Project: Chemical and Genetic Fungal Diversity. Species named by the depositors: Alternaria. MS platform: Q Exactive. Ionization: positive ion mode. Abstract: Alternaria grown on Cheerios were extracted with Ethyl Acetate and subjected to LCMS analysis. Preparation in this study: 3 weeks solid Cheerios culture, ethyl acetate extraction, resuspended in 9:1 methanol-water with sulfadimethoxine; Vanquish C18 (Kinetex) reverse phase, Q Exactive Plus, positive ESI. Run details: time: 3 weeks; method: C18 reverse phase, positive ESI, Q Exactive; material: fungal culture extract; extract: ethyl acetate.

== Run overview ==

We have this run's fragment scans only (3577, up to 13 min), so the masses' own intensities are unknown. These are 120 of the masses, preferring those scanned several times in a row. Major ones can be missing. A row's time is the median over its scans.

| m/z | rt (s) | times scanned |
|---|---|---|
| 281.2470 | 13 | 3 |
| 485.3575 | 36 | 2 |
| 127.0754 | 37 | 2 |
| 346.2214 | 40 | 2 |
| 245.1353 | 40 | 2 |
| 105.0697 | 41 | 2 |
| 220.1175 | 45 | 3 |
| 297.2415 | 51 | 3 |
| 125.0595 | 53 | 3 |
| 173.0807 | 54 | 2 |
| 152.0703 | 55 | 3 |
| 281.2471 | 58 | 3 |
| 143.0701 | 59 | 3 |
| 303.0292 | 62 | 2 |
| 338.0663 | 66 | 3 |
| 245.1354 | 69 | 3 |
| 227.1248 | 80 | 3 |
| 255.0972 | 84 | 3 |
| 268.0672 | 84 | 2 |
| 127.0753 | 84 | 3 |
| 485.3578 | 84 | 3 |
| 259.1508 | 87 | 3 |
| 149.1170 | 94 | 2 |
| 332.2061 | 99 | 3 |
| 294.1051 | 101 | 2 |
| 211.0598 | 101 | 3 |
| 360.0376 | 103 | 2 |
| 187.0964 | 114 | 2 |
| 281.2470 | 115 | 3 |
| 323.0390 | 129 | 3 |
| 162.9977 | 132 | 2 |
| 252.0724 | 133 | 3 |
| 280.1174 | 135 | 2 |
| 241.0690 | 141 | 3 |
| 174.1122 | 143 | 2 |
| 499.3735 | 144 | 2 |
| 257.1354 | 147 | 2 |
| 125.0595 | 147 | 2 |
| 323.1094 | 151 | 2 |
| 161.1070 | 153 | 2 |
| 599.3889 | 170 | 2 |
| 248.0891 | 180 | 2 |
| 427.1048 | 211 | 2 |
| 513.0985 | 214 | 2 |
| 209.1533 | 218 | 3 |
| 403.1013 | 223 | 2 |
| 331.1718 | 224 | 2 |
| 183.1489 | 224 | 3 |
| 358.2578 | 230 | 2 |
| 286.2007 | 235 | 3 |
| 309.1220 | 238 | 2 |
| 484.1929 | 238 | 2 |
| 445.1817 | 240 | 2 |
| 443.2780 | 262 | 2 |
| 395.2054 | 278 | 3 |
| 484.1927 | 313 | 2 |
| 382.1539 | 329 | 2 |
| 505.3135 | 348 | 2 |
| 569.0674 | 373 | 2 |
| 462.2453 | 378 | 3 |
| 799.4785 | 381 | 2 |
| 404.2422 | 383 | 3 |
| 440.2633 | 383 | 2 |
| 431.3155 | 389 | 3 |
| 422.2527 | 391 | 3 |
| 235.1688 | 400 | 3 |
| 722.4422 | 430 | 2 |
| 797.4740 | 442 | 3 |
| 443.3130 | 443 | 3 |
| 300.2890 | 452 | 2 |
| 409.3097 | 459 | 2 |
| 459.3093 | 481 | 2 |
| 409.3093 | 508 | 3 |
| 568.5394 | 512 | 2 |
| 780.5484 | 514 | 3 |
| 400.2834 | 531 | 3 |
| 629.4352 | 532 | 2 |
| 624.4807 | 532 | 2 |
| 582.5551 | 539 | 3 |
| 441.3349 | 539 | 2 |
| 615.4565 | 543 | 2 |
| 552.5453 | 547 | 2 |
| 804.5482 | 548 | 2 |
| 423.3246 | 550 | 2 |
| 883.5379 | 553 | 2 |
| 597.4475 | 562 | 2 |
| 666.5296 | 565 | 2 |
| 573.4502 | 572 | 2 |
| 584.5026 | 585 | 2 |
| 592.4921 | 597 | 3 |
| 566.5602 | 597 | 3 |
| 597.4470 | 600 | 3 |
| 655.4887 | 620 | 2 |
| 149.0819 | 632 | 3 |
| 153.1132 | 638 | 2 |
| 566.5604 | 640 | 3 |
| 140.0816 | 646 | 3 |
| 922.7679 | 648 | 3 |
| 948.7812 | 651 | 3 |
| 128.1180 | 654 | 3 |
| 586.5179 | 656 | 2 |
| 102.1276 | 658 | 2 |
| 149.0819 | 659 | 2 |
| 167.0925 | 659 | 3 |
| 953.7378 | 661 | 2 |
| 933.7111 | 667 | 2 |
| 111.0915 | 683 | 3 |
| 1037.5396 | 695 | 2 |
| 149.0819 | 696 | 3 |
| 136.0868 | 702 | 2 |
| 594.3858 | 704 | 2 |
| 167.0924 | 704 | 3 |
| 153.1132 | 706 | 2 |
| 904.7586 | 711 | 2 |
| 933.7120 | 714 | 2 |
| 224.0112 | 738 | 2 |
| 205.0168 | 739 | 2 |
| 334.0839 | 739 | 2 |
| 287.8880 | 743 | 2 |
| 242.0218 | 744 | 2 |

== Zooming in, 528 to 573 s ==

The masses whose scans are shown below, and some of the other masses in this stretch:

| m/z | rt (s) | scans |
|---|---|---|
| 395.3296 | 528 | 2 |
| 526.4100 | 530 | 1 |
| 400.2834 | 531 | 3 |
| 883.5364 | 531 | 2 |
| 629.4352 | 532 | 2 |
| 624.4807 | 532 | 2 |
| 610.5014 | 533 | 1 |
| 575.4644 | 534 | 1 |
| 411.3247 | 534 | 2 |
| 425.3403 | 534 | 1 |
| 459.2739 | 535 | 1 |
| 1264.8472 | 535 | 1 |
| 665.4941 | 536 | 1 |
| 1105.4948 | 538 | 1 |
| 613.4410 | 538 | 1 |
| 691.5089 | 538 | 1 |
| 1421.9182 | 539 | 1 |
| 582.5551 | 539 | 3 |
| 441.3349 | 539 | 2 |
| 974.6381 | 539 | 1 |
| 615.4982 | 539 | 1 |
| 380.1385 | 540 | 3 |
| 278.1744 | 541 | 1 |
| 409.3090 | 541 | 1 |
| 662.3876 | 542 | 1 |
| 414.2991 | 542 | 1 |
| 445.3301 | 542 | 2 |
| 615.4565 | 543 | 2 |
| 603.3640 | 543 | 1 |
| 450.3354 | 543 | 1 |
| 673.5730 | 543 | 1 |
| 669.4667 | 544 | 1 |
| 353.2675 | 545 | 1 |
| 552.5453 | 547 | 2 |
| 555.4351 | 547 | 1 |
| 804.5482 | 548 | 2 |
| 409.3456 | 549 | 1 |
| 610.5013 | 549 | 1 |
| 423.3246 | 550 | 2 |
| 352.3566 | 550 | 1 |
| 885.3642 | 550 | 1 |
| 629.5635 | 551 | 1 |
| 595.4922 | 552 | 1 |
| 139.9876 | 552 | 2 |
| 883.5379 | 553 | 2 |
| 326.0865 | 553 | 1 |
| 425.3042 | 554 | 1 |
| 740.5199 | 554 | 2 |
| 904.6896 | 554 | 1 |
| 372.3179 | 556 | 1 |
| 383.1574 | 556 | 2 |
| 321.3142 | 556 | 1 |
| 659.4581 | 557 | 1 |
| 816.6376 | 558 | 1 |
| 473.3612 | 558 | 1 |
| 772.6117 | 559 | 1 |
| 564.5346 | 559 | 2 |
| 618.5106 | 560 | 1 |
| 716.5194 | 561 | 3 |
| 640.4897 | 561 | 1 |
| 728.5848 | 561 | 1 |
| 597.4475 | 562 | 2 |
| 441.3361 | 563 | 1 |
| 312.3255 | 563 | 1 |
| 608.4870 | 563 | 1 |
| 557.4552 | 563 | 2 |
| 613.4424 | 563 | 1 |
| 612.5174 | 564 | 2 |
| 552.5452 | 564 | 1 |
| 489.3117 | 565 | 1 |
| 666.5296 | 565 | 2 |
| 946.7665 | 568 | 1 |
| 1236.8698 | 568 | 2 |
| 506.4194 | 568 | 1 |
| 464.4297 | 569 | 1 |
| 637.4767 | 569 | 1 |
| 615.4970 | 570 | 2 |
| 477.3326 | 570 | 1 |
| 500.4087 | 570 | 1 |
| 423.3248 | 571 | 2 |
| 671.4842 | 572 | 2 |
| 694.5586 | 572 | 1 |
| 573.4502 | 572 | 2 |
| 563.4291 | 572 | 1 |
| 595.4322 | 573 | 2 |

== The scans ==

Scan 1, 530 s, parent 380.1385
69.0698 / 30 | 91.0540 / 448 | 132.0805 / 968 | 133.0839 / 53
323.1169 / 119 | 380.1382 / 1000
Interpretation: Ion formula C24H18N3O2+; adduct and structure open. Confidence 0.99. Likely class: Pyrimidodiazepines.
Fragment ions:
  91.0540 C7H7+
  132.0805 C9H10N+
  323.1169 C22H15N2O+ (C2H3NO lost)
  380.1382 C24H18N3O2+ precursor

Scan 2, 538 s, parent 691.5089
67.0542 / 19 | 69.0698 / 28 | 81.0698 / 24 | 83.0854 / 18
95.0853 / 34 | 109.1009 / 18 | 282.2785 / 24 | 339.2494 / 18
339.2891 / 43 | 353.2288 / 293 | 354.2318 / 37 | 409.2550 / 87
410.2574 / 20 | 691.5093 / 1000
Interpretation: Fragments with one fitting formula: 109.1009 C8H13+, 95.0853 C7H11+, 83.0854 C6H11+, 81.0698 C6H9+, 69.0698 C5H9+, 67.0542 C5H7+. Formula: undetermined. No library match.

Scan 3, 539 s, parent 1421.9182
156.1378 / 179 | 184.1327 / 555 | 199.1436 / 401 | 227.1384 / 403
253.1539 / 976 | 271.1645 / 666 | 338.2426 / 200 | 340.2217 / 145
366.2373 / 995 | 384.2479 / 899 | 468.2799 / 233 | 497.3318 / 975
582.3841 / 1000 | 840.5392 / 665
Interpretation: Fragments with one fitting formula: 156.1378 C9H18NO+. Formula: undetermined. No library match.

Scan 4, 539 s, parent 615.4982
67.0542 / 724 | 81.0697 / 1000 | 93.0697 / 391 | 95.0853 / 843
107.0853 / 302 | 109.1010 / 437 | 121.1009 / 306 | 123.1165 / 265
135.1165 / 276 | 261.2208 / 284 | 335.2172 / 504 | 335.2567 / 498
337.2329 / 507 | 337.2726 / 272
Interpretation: Ion formula C39H67O5+; adduct and structure open. Confidence 0.99. Likely class: Glycerolipids.
Fragment ions:
  67.0542 C5H7+
  81.0697 C6H9+
  93.0697 C7H9+
  95.0853 C7H11+
  107.0853 C8H11+
  109.1010 C8H13+
  121.1009 C9H13+
  123.1165 C9H15+
  135.1165 C10H15+
  261.2208 C18H29O+
  335.2567 C21H35O3+
  337.2726 C21H37O3+

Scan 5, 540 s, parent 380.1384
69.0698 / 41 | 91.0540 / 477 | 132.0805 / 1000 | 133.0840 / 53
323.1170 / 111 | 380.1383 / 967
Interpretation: Ion formula C24H18N3O2+; adduct and structure open. Confidence 0.99. Likely class: Pyrimidodiazepines.
Fragment ions:
  91.0540 C7H7+
  132.0805 C9H10N+
  323.1170 C22H15N2O+ (C2H3NO lost)
  380.1383 C24H18N3O2+ precursor

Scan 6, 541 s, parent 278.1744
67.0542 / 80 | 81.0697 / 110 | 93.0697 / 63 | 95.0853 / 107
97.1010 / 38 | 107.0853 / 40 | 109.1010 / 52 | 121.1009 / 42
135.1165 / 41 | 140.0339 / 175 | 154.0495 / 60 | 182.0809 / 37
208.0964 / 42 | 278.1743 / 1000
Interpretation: C16H24NO3+; most likely C16H23NO3 as [M+H]+. No structure assigned. Confidence 0.98.
Structure candidates for C16H23NO3 [M+H]+, most likely first:
  Cordypyridone B, C=CC1(C)CC(C)CC(C)C1c1c(O)ccn(O)c1=O (18%)
  CC1CC(C)C2c3c(ccn(O)c3=O)OC(C)C2(C)C1 (8%)
  Asperpyridone A, COn1ccc2c(c1=O)C1C(C)CC(C)CC1C(C)O2 (4%)
  Hypocrellutin A, CC1CC(C)C2c3c(ccn(O)c3=O)OC(C)(C1)C2C (4%)
  Methyl pyridoxatin, C=CC1CC(C)CC(C)C1c1c(O)ccn(OC)c1=O (3%)
  not listed (63%)
Fragment ions:
  67.0542 C5H7+
  81.0697 C6H9+
  93.0697 C7H9+
  95.0853 C7H11+
  97.1010 C7H13+
  107.0853 C8H11+
  109.1010 C8H13+
  121.1009 C9H13+
  135.1165 C10H15+
  140.0339 C6H6NO3+
  154.0495 C7H8NO3+
  182.0809 C9H12NO3+ (C7H12 lost)
  208.0964 C11H14NO3+ (C5H10 lost)
  278.1743 C16H24NO3+ precursor

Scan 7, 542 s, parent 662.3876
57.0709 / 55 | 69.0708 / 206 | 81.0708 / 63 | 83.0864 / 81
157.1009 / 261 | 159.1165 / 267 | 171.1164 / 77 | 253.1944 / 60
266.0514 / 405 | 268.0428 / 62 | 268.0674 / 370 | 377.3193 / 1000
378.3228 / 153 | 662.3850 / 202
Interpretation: Best ion formula, uncertain: C36H56NO10+. Confidence 0.74.
Fragment ions:
  157.1009 C12H13+
  159.1165 C12H15+
  171.1164 C13H15+
  253.1944 C19H25+
  377.3193 C28H41+
  662.3850 C36H56NO10+ precursor

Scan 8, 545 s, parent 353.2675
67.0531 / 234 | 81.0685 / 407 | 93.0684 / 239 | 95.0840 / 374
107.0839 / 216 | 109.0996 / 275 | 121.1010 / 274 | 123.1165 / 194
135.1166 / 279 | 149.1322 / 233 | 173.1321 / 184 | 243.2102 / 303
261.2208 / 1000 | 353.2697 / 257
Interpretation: [M+H]+ of MG 18:3, C21H36O4. Confidence 0.93.
Fragment ions:
  121.1010 C9H13+
  123.1165 C9H15+
  135.1166 C10H15+
  149.1322 C11H17+
  173.1321 C13H17+
  243.2102 C18H27+
  261.2208 C18H29O+ (C3H8O3 lost)
  353.2697 C21H37O4+ precursor

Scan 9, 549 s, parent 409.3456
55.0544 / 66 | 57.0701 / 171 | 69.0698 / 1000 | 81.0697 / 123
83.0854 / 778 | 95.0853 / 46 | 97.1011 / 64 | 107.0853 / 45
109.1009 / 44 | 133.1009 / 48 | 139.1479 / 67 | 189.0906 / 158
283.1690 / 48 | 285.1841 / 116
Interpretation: Ion formula C29H45O+; adduct and structure open. Confidence 0.92.
Fragment ions:
  55.0544 C4H7+
  57.0701 C4H9+
  69.0698 C5H9+
  81.0697 C6H9+
  83.0854 C6H11+
  95.0853 C7H11+
  97.1011 C7H13+
  107.0853 C8H11+
  109.1009 C8H13+
  133.1009 C10H13+
  139.1479 C10H19+

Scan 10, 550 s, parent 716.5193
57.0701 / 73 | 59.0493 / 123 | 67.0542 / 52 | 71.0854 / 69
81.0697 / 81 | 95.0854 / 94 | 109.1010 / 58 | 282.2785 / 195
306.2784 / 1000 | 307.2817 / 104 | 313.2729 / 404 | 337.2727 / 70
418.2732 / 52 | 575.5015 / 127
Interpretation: [M+H]+ of PE 34:2, C39H74NO8P. Confidence 0.93.
Fragment ions:
  57.0701 C4H9+
  59.0493 C3H7O+
  67.0542 C5H7+
  71.0854 C5H11+
  81.0697 C6H9+
  95.0854 C7H11+
  109.1010 C8H13+
  282.2785 C18H36NO+
  306.2784 C20H36NO+
  313.2729 C19H37O3+
  337.2727 C21H37O3+
  575.5015 C37H67O4+

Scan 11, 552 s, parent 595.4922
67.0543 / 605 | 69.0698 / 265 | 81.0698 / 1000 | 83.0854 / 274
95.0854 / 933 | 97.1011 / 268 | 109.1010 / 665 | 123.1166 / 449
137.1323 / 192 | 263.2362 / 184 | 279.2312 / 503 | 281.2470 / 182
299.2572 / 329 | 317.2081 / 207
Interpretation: Best ion formula, uncertain: C36H67O6+. Confidence 0.81.
Fragment ions:
  67.0543 C5H7+
  69.0698 C5H9+
  81.0698 C6H9+
  83.0854 C6H11+
  95.0854 C7H11+
  97.1011 C7H13+
  109.1010 C8H13+
  123.1166 C9H15+
  137.1323 C10H17+
  263.2362 C18H31O+
  279.2312 C18H31O2+
  281.2470 C18H33O2+
  299.2572 C18H35O3+

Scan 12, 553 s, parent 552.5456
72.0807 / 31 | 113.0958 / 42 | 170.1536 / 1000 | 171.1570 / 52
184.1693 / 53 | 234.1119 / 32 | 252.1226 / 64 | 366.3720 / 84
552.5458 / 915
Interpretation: C34H70N3O2+; most likely C34H69N3O2 as [M+H]+. No structure assigned. Confidence 0.80. Likely class: Fatty Acyls.
Structure candidates for C34H69N3O2 [M+H]+, most likely first:
  CCCCCCCCCCCCCCCCCCCC(=O)NCCCCNCCCNC(=O)CCCCCC (in silico) (12%)
  not listed (88%)
Fragment ions:
  113.0958 C7H13O+
  170.1536 C10H20NO+
  184.1693 C11H22NO+
  366.3720 C24H48NO+
  552.5458 C34H70N3O2+ precursor

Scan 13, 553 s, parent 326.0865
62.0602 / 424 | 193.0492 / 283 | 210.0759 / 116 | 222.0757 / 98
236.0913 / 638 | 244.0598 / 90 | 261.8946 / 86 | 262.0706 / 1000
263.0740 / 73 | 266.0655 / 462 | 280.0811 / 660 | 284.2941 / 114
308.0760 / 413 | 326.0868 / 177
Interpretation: C14H16NO8+; most likely C14H15NO8 as [M+H]+. No structure assigned. Confidence 0.98. Likely class: Carboxylic acids and derivatives.
Structure candidates for C14H15NO8 [M+H]+, most likely first:
  COc1c(O)c(C)c2c(c1O)CN(C(CC(=O)O)C(=O)O)C2=O (in silico) (19%)
  not listed (81%)
Fragment ions:
  62.0602 C2H8NO+
  193.0492 C10H9O4+
  210.0759 C10H12NO4+
  222.0757 C11H12NO4+
  236.0913 C12H14NO4+ (C2H2O4 lost)
  244.0598 C13H10NO4+
  262.0706 C13H12NO5+ (CH2O2 + H2O lost)
  266.0655 C12H12NO6+ (C2H4O2 lost)
  280.0811 C13H14NO6+ (CH2O2 lost)
  308.0760 C14H14NO7+ (H2O lost)
  326.0868 C14H16NO8+ precursor

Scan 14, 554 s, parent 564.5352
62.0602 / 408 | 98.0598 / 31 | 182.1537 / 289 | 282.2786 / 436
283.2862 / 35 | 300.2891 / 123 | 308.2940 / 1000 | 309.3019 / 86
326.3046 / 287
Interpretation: C36H70NO3+; most likely C36H69NO3 as [M+H]+. No structure assigned. Confidence 0.91. Likely class: Fatty Acyls.
Structure candidates for C36H69NO3 [M+H]+, most likely first:
  N-hexadecanoyl-N-(2-hydroxyethyl)octadec-9-enamide, CCCCCCCCC=CCCCCCCCC(=O)N(CCO)C(=O)CCCCCCCCCCCCCCC (19%)
  CCCCCCCCC=CCCCCCCCC(=O)NCCOC(=O)CCCCCCCCCCCCCCC (in silico) (10%)
  CCCCCCCCC=CCCCCCCCC(=O)OCCNC(=O)CCCCCCCCCCCCCCC (in silico) (7%)
  not listed (64%)
Fragment ions:
  62.0602 C2H8NO+
  182.1537 C11H20NO+
  282.2786 C18H36NO+
  300.2891 C18H38NO2+
  308.2940 C20H38NO+
  326.3046 C20H40NO2+

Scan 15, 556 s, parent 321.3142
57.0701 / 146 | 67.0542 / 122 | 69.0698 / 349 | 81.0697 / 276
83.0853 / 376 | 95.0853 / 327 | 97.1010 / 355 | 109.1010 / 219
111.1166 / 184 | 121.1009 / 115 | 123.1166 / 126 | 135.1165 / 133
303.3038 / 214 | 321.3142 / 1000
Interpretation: Ion formula C22H41O+; adduct and structure open. Confidence 1.00.
Fragment ions:
  57.0701 C4H9+
  67.0542 C5H7+
  69.0698 C5H9+
  81.0697 C6H9+
  83.0853 C6H11+
  95.0853 C7H11+
  97.1010 C7H13+
  109.1010 C8H13+
  111.1166 C8H15+
  121.1009 C9H13+
  123.1166 C9H15+
  135.1165 C10H15+
  303.3038 C22H39+ (H2O lost)
  321.3142 C22H41O+ precursor

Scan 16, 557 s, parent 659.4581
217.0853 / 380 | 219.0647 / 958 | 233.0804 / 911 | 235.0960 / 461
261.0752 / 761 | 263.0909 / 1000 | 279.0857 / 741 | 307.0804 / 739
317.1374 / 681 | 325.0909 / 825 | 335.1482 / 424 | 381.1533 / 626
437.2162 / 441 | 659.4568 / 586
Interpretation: Formula: undetermined. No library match.

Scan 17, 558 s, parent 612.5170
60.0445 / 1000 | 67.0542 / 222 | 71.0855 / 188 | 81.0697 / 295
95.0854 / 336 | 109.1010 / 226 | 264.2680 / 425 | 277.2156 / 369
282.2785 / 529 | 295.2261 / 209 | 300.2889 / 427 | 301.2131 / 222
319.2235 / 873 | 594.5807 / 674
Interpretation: Best ion formula, uncertain: C36H70NO6+. This scan alone may not settle the call. Confidence 0.82.
Fragment ions:
  67.0542 C5H7+
  71.0855 C5H11+
  81.0697 C6H9+
  95.0854 C7H11+
  109.1010 C8H13+
  264.2680 C18H34N+
  277.2156 C18H29O2+
  282.2785 C18H36NO+
  295.2261 C18H31O3+
  300.2889 C18H38NO2+

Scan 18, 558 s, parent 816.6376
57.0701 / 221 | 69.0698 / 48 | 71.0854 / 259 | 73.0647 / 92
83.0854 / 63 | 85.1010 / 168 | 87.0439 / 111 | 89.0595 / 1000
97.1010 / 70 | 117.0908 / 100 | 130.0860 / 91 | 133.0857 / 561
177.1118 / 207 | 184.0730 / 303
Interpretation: Fragments with one fitting formula: 133.0857 C6H13O3+, 130.0860 C6H12NO2+, 117.0908 C6H13O2+, 97.1010 C7H13+, 89.0595 C4H9O2+, 87.0439 C4H7O2+, 85.1010 C6H13+, 83.0854 C6H11+, 73.0647 C4H9O+, 71.0854 C5H11+, 57.0701 C4H9+. Often a marker: 133.0857 (polyethylene glycol unit), 89.0595 (polyethylene glycol unit); isomers are possible. Formula: undetermined. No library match.

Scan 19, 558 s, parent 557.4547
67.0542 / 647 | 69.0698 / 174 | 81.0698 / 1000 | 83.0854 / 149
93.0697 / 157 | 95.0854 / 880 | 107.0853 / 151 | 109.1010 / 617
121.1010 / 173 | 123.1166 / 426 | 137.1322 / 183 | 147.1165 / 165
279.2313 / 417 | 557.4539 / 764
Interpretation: Ion formula C36H61O4+; adduct and structure open. Confidence 1.00.
Fragment ions:
  67.0542 C5H7+
  69.0698 C5H9+
  81.0698 C6H9+
  83.0854 C6H11+
  93.0697 C7H9+
  95.0854 C7H11+
  107.0853 C8H11+
  109.1010 C8H13+
  121.1010 C9H13+
  123.1166 C9H15+
  137.1322 C10H17+
  147.1165 C11H15+
  279.2313 C18H31O2+
  557.4539 C36H61O4+ precursor

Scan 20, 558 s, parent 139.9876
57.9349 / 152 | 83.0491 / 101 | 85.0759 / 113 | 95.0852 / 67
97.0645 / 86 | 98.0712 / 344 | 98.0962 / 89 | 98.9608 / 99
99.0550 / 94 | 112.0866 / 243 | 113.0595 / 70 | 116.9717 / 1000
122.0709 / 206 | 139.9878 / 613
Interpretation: Formula: undetermined. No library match.

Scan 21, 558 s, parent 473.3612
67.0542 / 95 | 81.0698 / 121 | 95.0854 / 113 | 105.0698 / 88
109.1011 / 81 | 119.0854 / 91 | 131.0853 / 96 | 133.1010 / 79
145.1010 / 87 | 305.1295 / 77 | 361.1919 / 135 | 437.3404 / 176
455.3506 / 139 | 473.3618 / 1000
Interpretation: C30H49O4+; most likely C30H48O4 as [M+H]+. No structure assigned. Confidence 0.85.
Fragment ions:
  67.0542 C5H7+
  81.0698 C6H9+
  95.0854 C7H11+
  105.0698 C8H9+
  109.1011 C8H13+
  119.0854 C9H11+
  131.0853 C10H11+
  133.1010 C10H13+
  145.1010 C11H13+
  437.3404 C30H45O2+ (2 H2O lost)
  455.3506 C30H47O3+ (H2O lost)
  473.3618 C30H49O4+ precursor

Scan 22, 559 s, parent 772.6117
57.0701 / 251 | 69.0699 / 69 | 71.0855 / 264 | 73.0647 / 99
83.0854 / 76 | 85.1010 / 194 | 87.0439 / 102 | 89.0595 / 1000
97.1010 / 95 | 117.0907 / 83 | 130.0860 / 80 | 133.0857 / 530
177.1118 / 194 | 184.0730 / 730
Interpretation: Fragments with one fitting formula: 133.0857 C6H13O3+, 130.0860 C6H12NO2+, 117.0907 C6H13O2+, 97.1010 C7H13+, 89.0595 C4H9O2+, 87.0439 C4H7O2+, 85.1010 C6H13+, 83.0854 C6H11+, 73.0647 C4H9O+, 71.0855 C5H11+, 69.0699 C5H9+, 57.0701 C4H9+. Often a marker: 133.0857 (polyethylene glycol unit), 89.0595 (polyethylene glycol unit); isomers are possible. Formula: undetermined. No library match.

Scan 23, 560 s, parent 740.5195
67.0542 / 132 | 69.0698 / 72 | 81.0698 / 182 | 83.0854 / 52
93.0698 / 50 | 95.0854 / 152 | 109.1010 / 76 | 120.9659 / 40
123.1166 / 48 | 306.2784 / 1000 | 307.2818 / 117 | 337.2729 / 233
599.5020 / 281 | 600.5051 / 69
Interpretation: C41H75NO8P+; most likely C41H74NO8P as [M+H]+. No structure assigned. Confidence 0.99. Likely class: Glycerophospholipids.
Fragment ions:
  67.0542 C5H7+
  69.0698 C5H9+
  81.0698 C6H9+
  83.0854 C6H11+
  93.0698 C7H9+
  95.0854 C7H11+
  109.1010 C8H13+
  123.1166 C9H15+
  306.2784 C20H36NO+
  337.2729 C21H37O3+
  599.5020 C39H67O4+

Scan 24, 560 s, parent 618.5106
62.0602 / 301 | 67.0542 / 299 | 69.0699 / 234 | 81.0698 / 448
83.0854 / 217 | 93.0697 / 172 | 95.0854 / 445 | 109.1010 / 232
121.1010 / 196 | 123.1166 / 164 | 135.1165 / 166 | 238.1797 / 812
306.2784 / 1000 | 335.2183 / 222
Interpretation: Fragments with one fitting formula: 135.1165 C10H15+, 123.1166 C9H15+, 121.1010 C9H13+, 109.1010 C8H13+, 95.0854 C7H11+, 93.0697 C7H9+, 83.0854 C6H11+, 81.0698 C6H9+, 69.0699 C5H9+, 67.0542 C5H7+, 62.0602 C2H8NO+. Tentative formulas, best first: C35H72NO5S+, score 0.09. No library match.

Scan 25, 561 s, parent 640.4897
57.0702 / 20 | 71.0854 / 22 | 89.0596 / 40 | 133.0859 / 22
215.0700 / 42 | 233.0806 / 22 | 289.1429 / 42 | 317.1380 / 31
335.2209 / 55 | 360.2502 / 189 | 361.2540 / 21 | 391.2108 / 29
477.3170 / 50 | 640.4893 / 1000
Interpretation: Fragments with one fitting formula: 133.0859 C6H13O3+, 89.0596 C4H9O2+, 71.0854 C5H11+, 57.0702 C4H9+. Often a marker: 89.0596 (polyethylene glycol unit); isomers are possible. Formula: undetermined. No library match.

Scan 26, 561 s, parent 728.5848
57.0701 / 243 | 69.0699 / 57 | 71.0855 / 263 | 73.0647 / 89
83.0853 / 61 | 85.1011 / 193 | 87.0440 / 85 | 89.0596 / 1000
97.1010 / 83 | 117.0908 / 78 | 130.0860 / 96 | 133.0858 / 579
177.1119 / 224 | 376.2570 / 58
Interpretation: [M+NH4]+ of C38H78O11; a weak lead is CCCCCCCCCCCCCCCCCCOCCOCCOCCOCCOCCOCCOCCOCCOCCOCCO or something close to it. Confidence 0.67. Likely class: Organooxygen compounds.
Fragment ions:
  57.0701 C4H9+
  69.0699 C5H9+
  71.0855 C5H11+
  73.0647 C4H9O+
  83.0853 C6H11+
  85.1011 C6H13+
  87.0440 C4H7O2+
  97.1010 C7H13+
  117.0908 C6H13O2+

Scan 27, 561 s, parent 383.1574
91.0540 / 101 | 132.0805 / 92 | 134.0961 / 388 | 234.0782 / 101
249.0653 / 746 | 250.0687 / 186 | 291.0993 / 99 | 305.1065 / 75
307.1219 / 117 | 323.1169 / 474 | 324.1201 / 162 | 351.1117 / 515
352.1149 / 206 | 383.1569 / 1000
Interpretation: Fragments with one fitting formula: 134.0961 C9H12N+, 132.0805 C9H10N+, 91.0540 C7H7+. Formula: undetermined. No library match.

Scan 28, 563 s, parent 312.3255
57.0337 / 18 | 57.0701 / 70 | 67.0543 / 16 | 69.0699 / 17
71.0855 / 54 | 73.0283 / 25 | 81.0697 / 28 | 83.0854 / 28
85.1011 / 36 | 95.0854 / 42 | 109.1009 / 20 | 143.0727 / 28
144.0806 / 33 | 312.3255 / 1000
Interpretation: C20H42NO+; most likely C20H41NO as [M+H]+. No structure assigned. Confidence 0.85.
Fragment ions:
  57.0337 C3H5O+
  57.0701 C4H9+
  67.0543 C5H7+
  69.0699 C5H9+
  71.0855 C5H11+
  81.0697 C6H9+
  83.0854 C6H11+
  85.1011 C6H13+
  95.0854 C7H11+
  109.1009 C8H13+
  312.3255 C20H42NO+ precursor

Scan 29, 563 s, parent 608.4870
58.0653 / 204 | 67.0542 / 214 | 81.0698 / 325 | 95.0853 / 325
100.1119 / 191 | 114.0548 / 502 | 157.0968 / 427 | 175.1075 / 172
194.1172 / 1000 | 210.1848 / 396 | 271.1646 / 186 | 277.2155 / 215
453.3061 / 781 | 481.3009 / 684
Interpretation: Best ion formula, uncertain: C36H66NO6+. This scan alone may not settle the call. Confidence 0.81.
Fragment ions:
  58.0653 C3H8N+
  67.0542 C5H7+
  81.0698 C6H9+
  95.0853 C7H11+
  100.1119 C6H14N+
  114.0548 C5H8NO2+
  194.1172 C11H16NO2+
  210.1848 C13H24NO+
  277.2155 C18H29O2+
  453.3061 C25H43NO6+•

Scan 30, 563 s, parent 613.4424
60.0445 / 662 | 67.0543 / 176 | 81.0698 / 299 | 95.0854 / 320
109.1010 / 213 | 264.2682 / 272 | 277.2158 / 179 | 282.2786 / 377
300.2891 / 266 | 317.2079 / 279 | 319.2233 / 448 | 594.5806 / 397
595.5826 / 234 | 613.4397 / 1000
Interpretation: Best ion formula, uncertain: C36H62NaO6+. Another ion of the same compound would help confirm this. Confidence 0.74.
Fragment ions:
  67.0543 C5H7+
  81.0698 C6H9+
  95.0854 C7H11+
  109.1010 C8H13+
  277.2158 C18H29O2+
  317.2079 C18H30NaO3+
  319.2233 C18H32NaO3+
  613.4397 C36H62NaO6+ precursor

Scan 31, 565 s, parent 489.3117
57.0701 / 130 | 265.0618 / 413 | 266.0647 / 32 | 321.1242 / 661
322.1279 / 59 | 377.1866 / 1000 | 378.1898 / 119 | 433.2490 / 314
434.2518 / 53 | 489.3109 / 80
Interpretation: C29H46O4P+; most likely C29H45O4P as [M+H]+. No structure assigned. Confidence 0.96. Likely class: Organic phosphoric acids and derivatives.
Fragment ions:
  57.0701 C4H9+
  265.0618 C13H14O4P+
  321.1242 C17H22O4P+
  377.1866 C21H30O4P+
  433.2490 C25H38O4P+ (C4H8 lost)
  489.3109 C29H46O4P+ precursor

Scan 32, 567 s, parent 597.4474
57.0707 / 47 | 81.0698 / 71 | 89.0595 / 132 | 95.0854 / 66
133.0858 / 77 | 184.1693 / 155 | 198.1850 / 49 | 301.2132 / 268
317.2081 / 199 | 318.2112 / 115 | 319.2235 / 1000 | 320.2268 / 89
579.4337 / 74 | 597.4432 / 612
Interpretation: Fragments with one fitting formula: 133.0858 C6H13O3+, 95.0854 C7H11+, 89.0595 C4H9O2+, 81.0698 C6H9+. Formula: undetermined. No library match.

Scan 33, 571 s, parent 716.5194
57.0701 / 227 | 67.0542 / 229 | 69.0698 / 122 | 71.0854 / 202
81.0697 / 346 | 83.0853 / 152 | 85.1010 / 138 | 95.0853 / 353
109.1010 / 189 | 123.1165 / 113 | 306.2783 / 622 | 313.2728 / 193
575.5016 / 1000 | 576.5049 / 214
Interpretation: phosphatidylethanolamine; PE 34:2; C39H74NO8P; [M+H]+.
Fragment ions:
  57.0701 C4H9+
  67.0542 C5H7+
  69.0698 C5H9+
  71.0854 C5H11+
  81.0697 C6H9+
  83.0853 C6H11+
  85.1010 C6H13+
  95.0853 C7H11+
  109.1010 C8H13+
  123.1165 C9H15+
  306.2783 C20H36NO+
  313.2728 C19H37O3+
  575.5016 C37H67O4+

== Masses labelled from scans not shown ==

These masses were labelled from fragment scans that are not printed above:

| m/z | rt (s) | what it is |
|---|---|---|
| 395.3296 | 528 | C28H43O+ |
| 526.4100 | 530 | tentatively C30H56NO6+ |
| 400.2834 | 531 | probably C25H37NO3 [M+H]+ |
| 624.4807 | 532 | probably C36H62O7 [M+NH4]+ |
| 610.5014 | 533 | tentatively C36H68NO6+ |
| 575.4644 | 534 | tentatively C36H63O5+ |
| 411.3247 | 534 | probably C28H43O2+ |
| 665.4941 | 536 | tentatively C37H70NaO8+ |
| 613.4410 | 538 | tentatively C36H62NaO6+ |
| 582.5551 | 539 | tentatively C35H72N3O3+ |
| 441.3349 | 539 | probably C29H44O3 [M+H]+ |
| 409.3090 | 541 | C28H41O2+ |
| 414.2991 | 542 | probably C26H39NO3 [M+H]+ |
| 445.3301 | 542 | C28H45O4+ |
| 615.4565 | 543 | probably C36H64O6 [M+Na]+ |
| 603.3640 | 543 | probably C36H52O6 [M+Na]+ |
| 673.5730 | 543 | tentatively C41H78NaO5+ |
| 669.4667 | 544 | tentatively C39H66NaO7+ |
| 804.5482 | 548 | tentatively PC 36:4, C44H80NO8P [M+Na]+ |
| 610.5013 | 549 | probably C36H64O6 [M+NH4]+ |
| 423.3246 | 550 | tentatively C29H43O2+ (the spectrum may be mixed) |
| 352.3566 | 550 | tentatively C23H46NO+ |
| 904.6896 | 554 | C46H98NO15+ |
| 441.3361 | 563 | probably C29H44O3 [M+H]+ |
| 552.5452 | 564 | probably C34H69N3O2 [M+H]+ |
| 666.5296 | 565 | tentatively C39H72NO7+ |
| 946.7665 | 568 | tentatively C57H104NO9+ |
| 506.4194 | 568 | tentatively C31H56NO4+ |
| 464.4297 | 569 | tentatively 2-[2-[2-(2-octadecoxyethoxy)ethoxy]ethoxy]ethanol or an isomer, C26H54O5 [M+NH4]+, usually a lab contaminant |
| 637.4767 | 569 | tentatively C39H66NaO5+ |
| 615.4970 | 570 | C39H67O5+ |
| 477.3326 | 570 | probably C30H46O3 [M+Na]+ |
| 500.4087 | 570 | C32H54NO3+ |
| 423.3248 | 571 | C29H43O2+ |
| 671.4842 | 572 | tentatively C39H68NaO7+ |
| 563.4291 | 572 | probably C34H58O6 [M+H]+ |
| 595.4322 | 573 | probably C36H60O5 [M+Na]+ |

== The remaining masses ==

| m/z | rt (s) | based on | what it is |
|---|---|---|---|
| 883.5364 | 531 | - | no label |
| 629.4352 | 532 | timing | probably [M+Na]+ of the molecule that gives 624.4807 (C36H62O7) |
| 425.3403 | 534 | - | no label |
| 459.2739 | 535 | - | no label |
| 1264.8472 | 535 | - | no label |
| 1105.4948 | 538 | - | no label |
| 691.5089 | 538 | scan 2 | no label |
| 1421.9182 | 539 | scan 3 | no label |
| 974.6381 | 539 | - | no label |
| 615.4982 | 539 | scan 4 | C39H67O5+ |
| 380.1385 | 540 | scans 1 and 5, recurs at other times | C24H18N3O2+ (perhaps background, or a peak's tail) |
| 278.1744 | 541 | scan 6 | probably C16H23NO3 [M+H]+ |
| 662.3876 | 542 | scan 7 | tentatively C36H56NO10+ |
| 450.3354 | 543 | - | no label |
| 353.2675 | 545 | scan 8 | MG 18:3, C21H36O4 [M+H]+ |
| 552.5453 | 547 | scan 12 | probably C34H69N3O2 [M+H]+ |
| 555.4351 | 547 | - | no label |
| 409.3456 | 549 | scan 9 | C29H45O+ |
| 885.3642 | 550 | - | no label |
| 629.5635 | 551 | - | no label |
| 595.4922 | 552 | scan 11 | tentatively C36H67O6+ |
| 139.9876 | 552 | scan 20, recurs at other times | no label (perhaps background, or a peak's tail) |
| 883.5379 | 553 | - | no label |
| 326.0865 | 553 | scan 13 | probably C14H15NO8 [M+H]+ |
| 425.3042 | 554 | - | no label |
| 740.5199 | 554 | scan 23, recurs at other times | probably C41H74NO8P [M+H]+ (perhaps background, or a peak's tail) |
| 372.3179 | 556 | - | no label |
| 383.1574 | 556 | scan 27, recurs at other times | no label (perhaps background, or a peak's tail) |
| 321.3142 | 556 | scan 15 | C22H41O+ |
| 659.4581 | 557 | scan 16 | no label |
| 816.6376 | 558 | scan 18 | no label |
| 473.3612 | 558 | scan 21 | probably C30H48O4 [M+H]+ |
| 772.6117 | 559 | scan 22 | no label |
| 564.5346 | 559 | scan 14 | probably C36H69NO3 [M+H]+ |
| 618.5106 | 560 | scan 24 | no label |
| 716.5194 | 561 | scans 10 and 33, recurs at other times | PE 34:2, C39H74NO8P [M+H]+ (perhaps background, or a peak's tail) |
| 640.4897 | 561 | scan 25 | no label |
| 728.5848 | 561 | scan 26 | tentatively CCCCCCCCCCCCCCCCCCOCCOCCOCCOCCOCCOCCOCCOCCOCCOCCO or an isomer, C38H78O11 [M+NH4]+, usually a lab contaminant |
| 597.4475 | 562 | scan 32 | no label |
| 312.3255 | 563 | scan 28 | probably C20H41NO [M+H]+ |
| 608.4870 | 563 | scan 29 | tentatively C36H66NO6+ |
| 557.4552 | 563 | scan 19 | C36H61O4+ |
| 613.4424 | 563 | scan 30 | tentatively C36H62NaO6+ |
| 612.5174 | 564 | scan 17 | tentatively C36H70NO6+ |
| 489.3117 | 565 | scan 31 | probably C29H45O4P [M+H]+ |
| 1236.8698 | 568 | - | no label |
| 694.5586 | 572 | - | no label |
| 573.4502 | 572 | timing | probably [M+H]+ of the molecule that gives 595.4322 (C36H60O5) |

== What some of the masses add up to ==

- At 532 s, 2 masses probably come from one molecule, C36H62O7: 624.4807 [M+NH4]+ and 629.4352 [M+Na]+.
- At 573 s, 2 masses probably come from one molecule, C36H60O5: 595.4322 [M+Na]+ and 573.4502 [M+H]+.